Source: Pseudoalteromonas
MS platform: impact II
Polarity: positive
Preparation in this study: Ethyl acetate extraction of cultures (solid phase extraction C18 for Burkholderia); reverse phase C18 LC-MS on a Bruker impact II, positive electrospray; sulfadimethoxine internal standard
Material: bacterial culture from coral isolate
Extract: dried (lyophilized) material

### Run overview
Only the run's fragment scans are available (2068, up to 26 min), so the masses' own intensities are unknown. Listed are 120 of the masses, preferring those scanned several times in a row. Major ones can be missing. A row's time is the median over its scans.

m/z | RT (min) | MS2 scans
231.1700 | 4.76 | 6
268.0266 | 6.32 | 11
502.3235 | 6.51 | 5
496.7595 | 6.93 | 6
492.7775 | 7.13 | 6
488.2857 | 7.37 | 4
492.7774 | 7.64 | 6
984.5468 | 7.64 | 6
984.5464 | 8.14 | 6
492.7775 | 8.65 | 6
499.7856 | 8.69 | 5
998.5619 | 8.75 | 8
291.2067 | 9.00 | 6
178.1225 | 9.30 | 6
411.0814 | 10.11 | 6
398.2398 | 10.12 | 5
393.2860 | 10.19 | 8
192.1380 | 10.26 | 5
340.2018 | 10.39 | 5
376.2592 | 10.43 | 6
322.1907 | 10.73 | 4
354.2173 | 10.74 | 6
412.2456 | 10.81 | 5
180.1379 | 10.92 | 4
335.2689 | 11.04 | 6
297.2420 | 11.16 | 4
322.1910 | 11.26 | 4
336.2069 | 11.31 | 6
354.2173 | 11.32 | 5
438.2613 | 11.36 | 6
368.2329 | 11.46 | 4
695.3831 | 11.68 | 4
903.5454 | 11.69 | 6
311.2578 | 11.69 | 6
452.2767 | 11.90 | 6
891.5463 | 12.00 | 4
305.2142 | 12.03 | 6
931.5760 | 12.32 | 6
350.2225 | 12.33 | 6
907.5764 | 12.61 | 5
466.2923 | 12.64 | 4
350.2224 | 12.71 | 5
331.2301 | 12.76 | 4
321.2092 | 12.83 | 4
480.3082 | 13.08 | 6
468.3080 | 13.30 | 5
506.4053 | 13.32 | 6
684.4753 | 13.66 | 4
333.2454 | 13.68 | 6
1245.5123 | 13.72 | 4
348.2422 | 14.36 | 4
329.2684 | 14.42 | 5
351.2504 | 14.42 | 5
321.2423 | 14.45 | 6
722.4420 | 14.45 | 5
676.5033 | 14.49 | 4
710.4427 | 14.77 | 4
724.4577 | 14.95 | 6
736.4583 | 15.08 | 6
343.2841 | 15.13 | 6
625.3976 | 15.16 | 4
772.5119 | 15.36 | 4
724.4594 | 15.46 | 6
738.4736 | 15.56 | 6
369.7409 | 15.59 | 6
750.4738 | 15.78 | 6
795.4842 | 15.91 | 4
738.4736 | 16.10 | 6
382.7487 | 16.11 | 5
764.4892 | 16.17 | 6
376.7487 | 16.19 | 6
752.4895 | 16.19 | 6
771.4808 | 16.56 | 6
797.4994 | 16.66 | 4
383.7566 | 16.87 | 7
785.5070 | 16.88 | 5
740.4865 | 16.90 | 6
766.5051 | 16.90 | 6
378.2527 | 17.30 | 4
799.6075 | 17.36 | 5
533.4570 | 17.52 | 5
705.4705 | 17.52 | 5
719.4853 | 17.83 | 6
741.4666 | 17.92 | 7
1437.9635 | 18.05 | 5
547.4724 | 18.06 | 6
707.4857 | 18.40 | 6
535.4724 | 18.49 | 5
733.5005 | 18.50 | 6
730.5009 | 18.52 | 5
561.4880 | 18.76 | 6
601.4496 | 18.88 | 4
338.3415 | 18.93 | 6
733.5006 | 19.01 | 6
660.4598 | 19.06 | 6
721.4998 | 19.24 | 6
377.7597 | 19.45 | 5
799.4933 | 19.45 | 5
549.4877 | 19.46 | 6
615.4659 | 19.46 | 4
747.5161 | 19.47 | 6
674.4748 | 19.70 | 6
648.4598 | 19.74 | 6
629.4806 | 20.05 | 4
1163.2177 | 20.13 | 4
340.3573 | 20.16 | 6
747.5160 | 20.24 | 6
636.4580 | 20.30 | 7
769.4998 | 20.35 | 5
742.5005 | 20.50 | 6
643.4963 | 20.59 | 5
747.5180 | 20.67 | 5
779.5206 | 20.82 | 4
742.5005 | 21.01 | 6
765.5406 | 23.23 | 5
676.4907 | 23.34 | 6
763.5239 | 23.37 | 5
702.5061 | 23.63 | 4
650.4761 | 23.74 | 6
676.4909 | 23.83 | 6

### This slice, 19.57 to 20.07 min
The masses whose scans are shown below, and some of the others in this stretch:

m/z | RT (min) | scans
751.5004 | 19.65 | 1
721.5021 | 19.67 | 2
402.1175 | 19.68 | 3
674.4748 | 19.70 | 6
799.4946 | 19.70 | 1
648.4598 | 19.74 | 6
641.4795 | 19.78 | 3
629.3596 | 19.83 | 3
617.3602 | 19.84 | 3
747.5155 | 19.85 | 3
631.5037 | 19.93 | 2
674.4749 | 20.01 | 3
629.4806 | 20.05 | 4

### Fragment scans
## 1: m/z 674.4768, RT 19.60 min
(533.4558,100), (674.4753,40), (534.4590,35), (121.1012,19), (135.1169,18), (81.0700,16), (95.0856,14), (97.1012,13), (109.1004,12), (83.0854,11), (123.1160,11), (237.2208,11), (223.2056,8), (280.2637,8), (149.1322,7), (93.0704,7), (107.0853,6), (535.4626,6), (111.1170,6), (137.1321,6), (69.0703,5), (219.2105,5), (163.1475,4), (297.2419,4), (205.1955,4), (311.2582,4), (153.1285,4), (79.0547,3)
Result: Fragments are those of a phosphatidylethanolamine. Mass fits PE 31:2, C36H68NO8P, as [M+H]+. Sum composition; the individual chains are not resolved.
Assigned peaks:
- 674.4753 C36H69NO8P+ precursor
- 533.4558 C34H61O4+
- 297.2419 C18H33O3+
- 280.2637 C18H34NO+
- 237.2208 C16H29O+
- 223.2056 C15H27O+
- 219.2105 C16H27+
- 163.1475 C12H19+
- 149.1322 C11H17+
- 137.1321 C10H17+
- 135.1169 C10H15+
- 123.1160 C9H15+
- 121.1012 C9H13+
- 111.1170 C8H15+
- 109.1004 C8H13+
- 107.0853 C8H11+
- 97.1012 C7H13+
- 95.0856 C7H11+
- 93.0704 C7H9+
- 83.0854 C6H11+
- 81.0700 C6H9+
- 69.0703 C5H9+

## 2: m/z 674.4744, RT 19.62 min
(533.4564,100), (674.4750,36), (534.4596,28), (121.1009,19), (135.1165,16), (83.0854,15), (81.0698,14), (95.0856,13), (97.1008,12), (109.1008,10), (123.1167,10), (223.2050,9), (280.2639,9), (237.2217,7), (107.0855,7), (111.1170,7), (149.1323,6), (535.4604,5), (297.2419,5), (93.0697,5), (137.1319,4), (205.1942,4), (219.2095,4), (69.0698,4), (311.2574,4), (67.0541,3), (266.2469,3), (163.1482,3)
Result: Fragments are those of a phosphatidylethanolamine. Mass fits PE 31:2, C36H68NO8P, as [M+H]+. Sum composition; the individual chains are not resolved.
Assigned peaks:
- 674.4750 C36H69NO8P+ precursor
- 533.4564 C34H61O4+
- 297.2419 C18H33O3+
- 280.2639 C18H34NO+
- 237.2217 C16H29O+
- 223.2050 C15H27O+
- 205.1942 C15H25+
- 149.1323 C11H17+
- 137.1319 C10H17+
- 135.1165 C10H15+
- 123.1167 C9H15+
- 121.1009 C9H13+
- 111.1170 C8H15+
- 109.1008 C8H13+
- 107.0855 C8H11+
- 97.1008 C7H13+
- 95.0856 C7H11+
- 93.0697 C7H9+
- 83.0854 C6H11+
- 81.0698 C6H9+
- 69.0698 C5H9+

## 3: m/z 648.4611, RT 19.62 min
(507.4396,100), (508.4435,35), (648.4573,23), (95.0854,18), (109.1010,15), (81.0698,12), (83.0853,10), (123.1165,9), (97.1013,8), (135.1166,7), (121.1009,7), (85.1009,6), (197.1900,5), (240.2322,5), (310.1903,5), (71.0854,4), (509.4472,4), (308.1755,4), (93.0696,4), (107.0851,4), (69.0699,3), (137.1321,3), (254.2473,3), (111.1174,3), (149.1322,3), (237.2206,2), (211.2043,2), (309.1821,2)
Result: Level 3: PE 29:1 | C34H66NO8P | [M+H]+.
Assigned peaks:
- 648.4573 C34H67NO8P+ precursor
- 507.4396 C32H59O4+
- 240.2322 C15H30NO+
- 197.1900 C13H25O+
- 135.1166 C10H15+
- 123.1165 C9H15+
- 121.1009 C9H13+
- 109.1010 C8H13+
- 97.1013 C7H13+
- 95.0854 C7H11+
- 85.1009 C6H13+
- 83.0853 C6H11+
- 81.0698 C6H9+
- 71.0854 C5H11+

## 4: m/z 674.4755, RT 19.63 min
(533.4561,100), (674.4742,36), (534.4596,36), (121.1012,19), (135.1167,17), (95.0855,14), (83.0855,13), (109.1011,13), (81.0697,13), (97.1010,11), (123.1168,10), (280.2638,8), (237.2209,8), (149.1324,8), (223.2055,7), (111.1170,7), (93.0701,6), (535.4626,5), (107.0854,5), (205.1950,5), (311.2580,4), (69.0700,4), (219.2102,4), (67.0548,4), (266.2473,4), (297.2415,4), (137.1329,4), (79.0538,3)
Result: Fragments are those of a phosphatidylethanolamine. Mass fits PE 31:2, C36H68NO8P, as [M+H]+.
Assigned peaks:
- 674.4742 C36H69NO8P+ precursor
- 533.4561 C34H61O4+
- 311.2580 C19H35O3+
- 280.2638 C18H34NO+
- 266.2473 C17H32NO+
- 237.2209 C16H29O+
- 223.2055 C15H27O+
- 219.2102 C16H27+
- 205.1950 C15H25+
- 149.1324 C11H17+
- 135.1167 C10H15+
- 123.1168 C9H15+
- 121.1012 C9H13+
- 111.1170 C8H15+
- 109.1011 C8H13+
- 107.0854 C8H11+
- 97.1010 C7H13+
- 95.0855 C7H11+
- 93.0701 C7H9+
- 83.0855 C6H11+
- 81.0697 C6H9+
- 69.0700 C5H9+
- 67.0548 C5H7+

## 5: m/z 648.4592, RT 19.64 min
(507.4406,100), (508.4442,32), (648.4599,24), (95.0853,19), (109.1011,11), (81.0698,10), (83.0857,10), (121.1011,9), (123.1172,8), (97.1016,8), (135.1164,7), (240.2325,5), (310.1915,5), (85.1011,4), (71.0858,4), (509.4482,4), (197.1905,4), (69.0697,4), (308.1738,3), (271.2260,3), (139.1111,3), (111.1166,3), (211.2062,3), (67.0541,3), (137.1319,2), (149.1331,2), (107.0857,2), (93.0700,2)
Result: Fragments are those of a phosphatidylethanolamine. Mass fits PE 29:1, C34H66NO8P, as [M+H]+.
Assigned peaks:
- 648.4599 C34H67NO8P+ precursor
- 507.4406 C32H59O4+
- 240.2325 C15H30NO+
- 197.1905 C13H25O+
- 135.1164 C10H15+
- 123.1172 C9H15+
- 121.1011 C9H13+
- 109.1011 C8H13+
- 97.1016 C7H13+
- 95.0853 C7H11+
- 85.1011 C6H13+
- 83.0857 C6H11+
- 81.0698 C6H9+
- 71.0858 C5H11+
- 69.0697 C5H9+

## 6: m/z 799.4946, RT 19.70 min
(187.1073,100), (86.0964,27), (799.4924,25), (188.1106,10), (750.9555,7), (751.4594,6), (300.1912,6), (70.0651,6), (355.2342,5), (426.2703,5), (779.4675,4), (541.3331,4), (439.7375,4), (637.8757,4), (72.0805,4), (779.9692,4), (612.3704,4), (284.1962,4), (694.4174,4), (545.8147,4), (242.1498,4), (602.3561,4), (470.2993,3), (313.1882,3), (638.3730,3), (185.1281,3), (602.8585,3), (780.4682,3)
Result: By mass alone: 86.0964 C5H12N+, 70.0651 C4H8N+. Commonly read as 86.0964 (leucine or isoleucine immonium), though other structures fit.

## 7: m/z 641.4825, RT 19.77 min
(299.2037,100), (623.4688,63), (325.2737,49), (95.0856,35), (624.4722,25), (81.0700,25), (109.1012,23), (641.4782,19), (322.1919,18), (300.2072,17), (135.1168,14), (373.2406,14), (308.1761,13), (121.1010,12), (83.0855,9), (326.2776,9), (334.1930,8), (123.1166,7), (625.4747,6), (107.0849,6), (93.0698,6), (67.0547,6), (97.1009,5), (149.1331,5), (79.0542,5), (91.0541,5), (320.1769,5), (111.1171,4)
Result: Ion formula probably C33H69O11+. The call may need more than this one scan.

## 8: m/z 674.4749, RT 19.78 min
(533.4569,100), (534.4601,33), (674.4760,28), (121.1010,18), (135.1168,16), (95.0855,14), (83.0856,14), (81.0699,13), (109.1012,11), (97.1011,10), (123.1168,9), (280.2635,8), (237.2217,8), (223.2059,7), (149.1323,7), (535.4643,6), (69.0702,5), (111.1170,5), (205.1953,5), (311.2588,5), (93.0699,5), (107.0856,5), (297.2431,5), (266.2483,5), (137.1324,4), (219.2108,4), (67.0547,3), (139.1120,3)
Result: Lipid: PE 31:2 (C36H68NO8P, [M+H]+). Sum composition; the individual chains are not resolved.
Assigned peaks:
- 674.4760 C36H69NO8P+ precursor
- 533.4569 C34H61O4+
- 311.2588 C19H35O3+
- 297.2431 C18H33O3+
- 280.2635 C18H34NO+
- 266.2483 C17H32NO+
- 237.2217 C16H29O+
- 223.2059 C15H27O+
- 219.2108 C16H27+
- 205.1953 C15H25+
- 149.1323 C11H17+
- 137.1324 C10H17+
- 135.1168 C10H15+
- 123.1168 C9H15+
- 121.1010 C9H13+
- 111.1170 C8H15+
- 109.1012 C8H13+
- 107.0856 C8H11+
- 97.1011 C7H13+
- 95.0855 C7H11+
- 93.0699 C7H9+
- 83.0856 C6H11+
- 81.0699 C6H9+
- 69.0702 C5H9+

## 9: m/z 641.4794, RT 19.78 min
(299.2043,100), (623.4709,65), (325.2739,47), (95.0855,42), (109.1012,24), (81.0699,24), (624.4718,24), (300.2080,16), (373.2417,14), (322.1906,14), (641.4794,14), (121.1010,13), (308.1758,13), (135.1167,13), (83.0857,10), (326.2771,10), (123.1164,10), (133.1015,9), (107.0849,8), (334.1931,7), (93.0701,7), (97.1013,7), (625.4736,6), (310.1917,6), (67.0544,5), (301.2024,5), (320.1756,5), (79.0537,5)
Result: By mass alone: 135.1167 C10H15+, 133.1015 C10H13+, 123.1164 C9H15+, 121.1010 C9H13+, 109.1012 C8H13+, 107.0849 C8H11+, 97.1013 C7H13+, 95.0855 C7H11+, 93.0701 C7H9+, 83.0857 C6H11+, 81.0699 C6H9+, 67.0544 C5H7+.

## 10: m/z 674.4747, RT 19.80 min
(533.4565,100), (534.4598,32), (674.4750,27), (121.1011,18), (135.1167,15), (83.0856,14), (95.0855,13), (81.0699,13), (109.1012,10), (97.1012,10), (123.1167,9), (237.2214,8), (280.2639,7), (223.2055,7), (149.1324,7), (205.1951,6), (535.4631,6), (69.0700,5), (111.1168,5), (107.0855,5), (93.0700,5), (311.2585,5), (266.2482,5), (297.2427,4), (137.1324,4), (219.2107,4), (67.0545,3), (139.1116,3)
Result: Level 3: PE 31:2 | C36H68NO8P | [M+H]+.
Assigned peaks:
- 674.4750 C36H69NO8P+ precursor
- 533.4565 C34H61O4+
- 311.2585 C19H35O3+
- 297.2427 C18H33O3+
- 280.2639 C18H34NO+
- 266.2482 C17H32NO+
- 237.2214 C16H29O+
- 223.2055 C15H27O+
- 205.1951 C15H25+
- 149.1324 C11H17+
- 137.1324 C10H17+
- 135.1167 C10H15+
- 123.1167 C9H15+
- 121.1011 C9H13+
- 111.1168 C8H15+
- 109.1012 C8H13+
- 107.0855 C8H11+
- 97.1012 C7H13+
- 95.0855 C7H11+
- 93.0700 C7H9+
- 83.0856 C6H11+
- 81.0699 C6H9+
- 69.0700 C5H9+

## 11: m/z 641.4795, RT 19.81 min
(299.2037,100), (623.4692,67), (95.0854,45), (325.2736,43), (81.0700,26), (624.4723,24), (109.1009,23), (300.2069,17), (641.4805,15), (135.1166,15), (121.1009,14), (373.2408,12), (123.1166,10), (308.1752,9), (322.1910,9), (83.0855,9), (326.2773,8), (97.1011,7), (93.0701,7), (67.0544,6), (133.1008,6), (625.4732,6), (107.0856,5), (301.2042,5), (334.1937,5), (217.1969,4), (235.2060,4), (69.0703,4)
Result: Mass differences fit H2O to 623.4692. By mass alone: 135.1166 C10H15+, 133.1008 C10H13+, 123.1166 C9H15+, 121.1009 C9H13+, 109.1009 C8H13+, 107.0856 C8H11+, 97.1011 C7H13+, 95.0854 C7H11+, 93.0701 C7H9+, 83.0855 C6H11+, 81.0700 C6H9+, 67.0544 C5H7+.

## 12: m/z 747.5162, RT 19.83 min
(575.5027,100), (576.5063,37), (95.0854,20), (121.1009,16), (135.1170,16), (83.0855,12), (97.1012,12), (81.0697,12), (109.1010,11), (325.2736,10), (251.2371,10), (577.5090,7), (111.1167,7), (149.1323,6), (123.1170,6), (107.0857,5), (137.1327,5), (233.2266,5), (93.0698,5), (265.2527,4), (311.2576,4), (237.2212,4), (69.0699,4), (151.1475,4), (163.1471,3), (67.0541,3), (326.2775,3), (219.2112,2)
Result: Ion formula probably C40H76O10P+.
Assigned peaks:
- 575.5027 C37H67O4+
- 325.2736 C20H37O3+
- 265.2527 C18H33O+
- 251.2371 C17H31O+
- 233.2266 C17H29+
- 149.1323 C11H17+
- 137.1327 C10H17+
- 135.1170 C10H15+
- 123.1170 C9H15+
- 121.1009 C9H13+
- 111.1167 C8H15+
- 109.1010 C8H13+
- 107.0857 C8H11+
- 97.1012 C7H13+
- 95.0854 C7H11+
- 93.0698 C7H9+
- 83.0855 C6H11+
- 81.0697 C6H9+

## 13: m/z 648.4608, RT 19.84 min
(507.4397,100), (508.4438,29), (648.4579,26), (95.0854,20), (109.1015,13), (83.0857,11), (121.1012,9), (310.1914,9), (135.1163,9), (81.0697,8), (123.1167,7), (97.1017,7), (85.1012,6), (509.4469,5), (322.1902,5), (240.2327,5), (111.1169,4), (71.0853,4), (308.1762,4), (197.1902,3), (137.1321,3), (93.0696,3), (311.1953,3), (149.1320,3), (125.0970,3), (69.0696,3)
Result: Level 3: PE 29:1 | C34H66NO8P | [M+H]+.
Assigned peaks:
- 648.4579 C34H67NO8P+ precursor
- 507.4397 C32H59O4+
- 240.2327 C15H30NO+
- 135.1163 C10H15+
- 123.1167 C9H15+
- 121.1012 C9H13+
- 111.1169 C8H15+
- 109.1015 C8H13+
- 97.1017 C7H13+
- 95.0854 C7H11+
- 85.1012 C6H13+
- 83.0857 C6H11+
- 81.0697 C6H9+
- 71.0853 C5H11+

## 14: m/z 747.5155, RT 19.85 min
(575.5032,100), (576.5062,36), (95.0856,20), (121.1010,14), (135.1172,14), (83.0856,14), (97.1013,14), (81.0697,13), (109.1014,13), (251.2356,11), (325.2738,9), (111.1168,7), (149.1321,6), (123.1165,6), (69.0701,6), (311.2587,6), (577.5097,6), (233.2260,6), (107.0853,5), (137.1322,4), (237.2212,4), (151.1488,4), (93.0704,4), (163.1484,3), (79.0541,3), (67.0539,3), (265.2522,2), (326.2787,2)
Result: Ion formula probably C40H76O10P+.
Assigned peaks:
- 575.5032 C37H67O4+
- 325.2738 C20H37O3+
- 311.2587 C19H35O3+
- 237.2212 C16H29O+
- 233.2260 C17H29+
- 151.1488 C11H19+
- 149.1321 C11H17+
- 137.1322 C10H17+
- 135.1172 C10H15+
- 123.1165 C9H15+
- 121.1010 C9H13+
- 111.1168 C8H15+
- 109.1014 C8H13+
- 107.0853 C8H11+
- 97.1013 C7H13+
- 95.0856 C7H11+
- 93.0704 C7H9+
- 83.0856 C6H11+
- 81.0697 C6H9+
- 69.0701 C5H9+

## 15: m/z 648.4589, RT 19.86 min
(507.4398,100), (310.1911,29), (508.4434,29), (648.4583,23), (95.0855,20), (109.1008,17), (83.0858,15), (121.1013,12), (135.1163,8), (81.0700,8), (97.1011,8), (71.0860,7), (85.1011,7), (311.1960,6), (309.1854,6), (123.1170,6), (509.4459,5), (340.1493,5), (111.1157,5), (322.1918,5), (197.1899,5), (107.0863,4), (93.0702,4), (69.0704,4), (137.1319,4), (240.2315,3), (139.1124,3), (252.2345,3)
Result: [M+H]+ of PE 29:1, C34H66NO8P (rule-based lipid annotation). Sum composition; the individual chains are not resolved.
Assigned peaks:
- 648.4583 C34H67NO8P+ precursor
- 507.4398 C32H59O4+
- 309.1854 C21H25O2+
- 197.1899 C13H25O+
- 135.1163 C10H15+
- 123.1170 C9H15+
- 121.1013 C9H13+
- 109.1008 C8H13+
- 107.0863 C8H11+
- 97.1011 C7H13+
- 95.0855 C7H11+
- 93.0702 C7H9+
- 85.1011 C6H13+
- 83.0858 C6H11+
- 81.0700 C6H9+
- 71.0860 C5H11+
- 69.0704 C5H9+

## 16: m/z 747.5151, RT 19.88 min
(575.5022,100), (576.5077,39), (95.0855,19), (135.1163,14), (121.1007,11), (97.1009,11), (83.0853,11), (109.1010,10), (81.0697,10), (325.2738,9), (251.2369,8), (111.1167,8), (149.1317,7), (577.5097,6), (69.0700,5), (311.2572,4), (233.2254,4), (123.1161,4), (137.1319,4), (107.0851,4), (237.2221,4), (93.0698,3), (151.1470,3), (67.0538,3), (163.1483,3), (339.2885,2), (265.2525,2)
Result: Ion formula probably C40H76O10P+.
Assigned peaks:
- 575.5022 C37H67O4+
- 325.2738 C20H37O3+
- 311.2572 C19H35O3+
- 251.2369 C17H31O+
- 233.2254 C17H29+
- 149.1317 C11H17+
- 137.1319 C10H17+
- 135.1163 C10H15+
- 123.1161 C9H15+
- 121.1007 C9H13+
- 111.1167 C8H15+
- 109.1010 C8H13+
- 97.1009 C7H13+
- 95.0855 C7H11+
- 83.0853 C6H11+
- 81.0697 C6H9+
- 69.0700 C5H9+

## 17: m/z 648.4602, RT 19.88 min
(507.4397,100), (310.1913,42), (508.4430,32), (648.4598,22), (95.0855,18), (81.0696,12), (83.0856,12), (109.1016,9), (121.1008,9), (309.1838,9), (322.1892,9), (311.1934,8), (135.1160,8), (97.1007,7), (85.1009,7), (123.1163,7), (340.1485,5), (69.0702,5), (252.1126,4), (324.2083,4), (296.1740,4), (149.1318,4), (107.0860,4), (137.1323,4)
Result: phosphatidylethanolamine; PE 29:1; C34H66NO8P; [M+H]+.
Assigned peaks:
- 648.4598 C34H67NO8P+ precursor
- 507.4397 C32H59O4+
- 309.1838 C21H25O2+
- 135.1160 C10H15+
- 123.1163 C9H15+
- 121.1008 C9H13+
- 109.1016 C8H13+
- 97.1007 C7H13+
- 95.0855 C7H11+
- 85.1009 C6H13+
- 83.0856 C6H11+
- 81.0696 C6H9+
- 69.0702 C5H9+

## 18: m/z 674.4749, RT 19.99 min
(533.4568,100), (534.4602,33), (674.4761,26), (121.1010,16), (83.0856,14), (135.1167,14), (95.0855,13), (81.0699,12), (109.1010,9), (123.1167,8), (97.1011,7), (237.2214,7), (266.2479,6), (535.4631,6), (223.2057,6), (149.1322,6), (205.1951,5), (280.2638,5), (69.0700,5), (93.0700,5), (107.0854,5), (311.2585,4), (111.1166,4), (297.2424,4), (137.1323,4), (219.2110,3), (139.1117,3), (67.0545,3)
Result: Lipid: PE 31:2 (C36H68NO8P, [M+H]+). Sum composition; the individual chains are not resolved.
Assigned peaks:
- 674.4761 C36H69NO8P+ precursor
- 533.4568 C34H61O4+
- 311.2585 C19H35O3+
- 297.2424 C18H33O3+
- 280.2638 C18H34NO+
- 266.2479 C17H32NO+
- 237.2214 C16H29O+
- 223.2057 C15H27O+
- 205.1951 C15H25+
- 149.1322 C11H17+
- 135.1167 C10H15+
- 123.1167 C9H15+
- 121.1010 C9H13+
- 111.1166 C8H15+
- 109.1010 C8H13+
- 107.0854 C8H11+
- 97.1011 C7H13+
- 95.0855 C7H11+
- 93.0700 C7H9+
- 83.0856 C6H11+
- 81.0699 C6H9+
- 69.0700 C5H9+

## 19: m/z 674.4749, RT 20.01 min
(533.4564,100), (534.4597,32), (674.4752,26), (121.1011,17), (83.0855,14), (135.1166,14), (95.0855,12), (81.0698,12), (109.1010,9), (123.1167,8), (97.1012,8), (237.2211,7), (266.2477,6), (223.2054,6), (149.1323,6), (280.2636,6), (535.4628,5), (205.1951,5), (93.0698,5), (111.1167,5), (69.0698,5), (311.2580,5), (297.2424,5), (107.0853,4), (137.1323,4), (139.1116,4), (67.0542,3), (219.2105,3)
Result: [M+H]+ of PE 31:2, C36H68NO8P (rule-based lipid annotation).
Assigned peaks:
- 674.4752 C36H69NO8P+ precursor
- 533.4564 C34H61O4+
- 311.2580 C19H35O3+
- 297.2424 C18H33O3+
- 280.2636 C18H34NO+
- 266.2477 C17H32NO+
- 237.2211 C16H29O+
- 223.2054 C15H27O+
- 205.1951 C15H25+
- 149.1323 C11H17+
- 135.1166 C10H15+
- 123.1167 C9H15+
- 121.1011 C9H13+
- 111.1167 C8H15+
- 109.1010 C8H13+
- 107.0853 C8H11+
- 97.1012 C7H13+
- 95.0855 C7H11+
- 93.0698 C7H9+
- 83.0855 C6H11+
- 81.0698 C6H9+
- 69.0698 C5H9+

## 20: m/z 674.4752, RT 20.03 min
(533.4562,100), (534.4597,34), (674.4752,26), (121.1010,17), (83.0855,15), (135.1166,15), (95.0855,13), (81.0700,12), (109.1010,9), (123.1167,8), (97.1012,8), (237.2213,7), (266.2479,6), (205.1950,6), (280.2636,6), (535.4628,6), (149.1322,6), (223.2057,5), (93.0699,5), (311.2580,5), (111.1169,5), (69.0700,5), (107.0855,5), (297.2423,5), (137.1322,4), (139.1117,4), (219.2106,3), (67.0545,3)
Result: PE 31:2, C36H68NO8P, [M+H]+; phosphatidylethanolamine by its class-specific fragments.
Assigned peaks:
- 674.4752 C36H69NO8P+ precursor
- 533.4562 C34H61O4+
- 311.2580 C19H35O3+
- 297.2423 C18H33O3+
- 280.2636 C18H34NO+
- 266.2479 C17H32NO+
- 237.2213 C16H29O+
- 223.2057 C15H27O+
- 205.1950 C15H25+
- 149.1322 C11H17+
- 135.1166 C10H15+
- 123.1167 C9H15+
- 121.1010 C9H13+
- 111.1169 C8H15+
- 109.1010 C8H13+
- 107.0855 C8H11+
- 97.1012 C7H13+
- 95.0855 C7H11+
- 93.0699 C7H9+
- 83.0855 C6H11+
- 81.0700 C6H9+
- 69.0700 C5H9+

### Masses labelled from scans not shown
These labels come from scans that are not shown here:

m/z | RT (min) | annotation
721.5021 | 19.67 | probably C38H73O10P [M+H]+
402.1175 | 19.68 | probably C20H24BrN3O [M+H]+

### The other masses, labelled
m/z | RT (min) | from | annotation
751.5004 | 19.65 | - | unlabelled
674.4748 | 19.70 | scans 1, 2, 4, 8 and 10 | PE 31:2, C36H68NO8P [M+H]+
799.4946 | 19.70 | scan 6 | unlabelled
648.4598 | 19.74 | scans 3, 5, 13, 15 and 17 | PE 29:1, C34H66NO8P [M+H]+
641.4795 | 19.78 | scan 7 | tentatively C33H69O11+
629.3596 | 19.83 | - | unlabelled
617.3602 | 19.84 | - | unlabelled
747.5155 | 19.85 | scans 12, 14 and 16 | tentatively C40H76O10P+
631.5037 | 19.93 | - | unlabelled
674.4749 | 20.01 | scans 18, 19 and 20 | PE 31:2, C36H68NO8P [M+H]+
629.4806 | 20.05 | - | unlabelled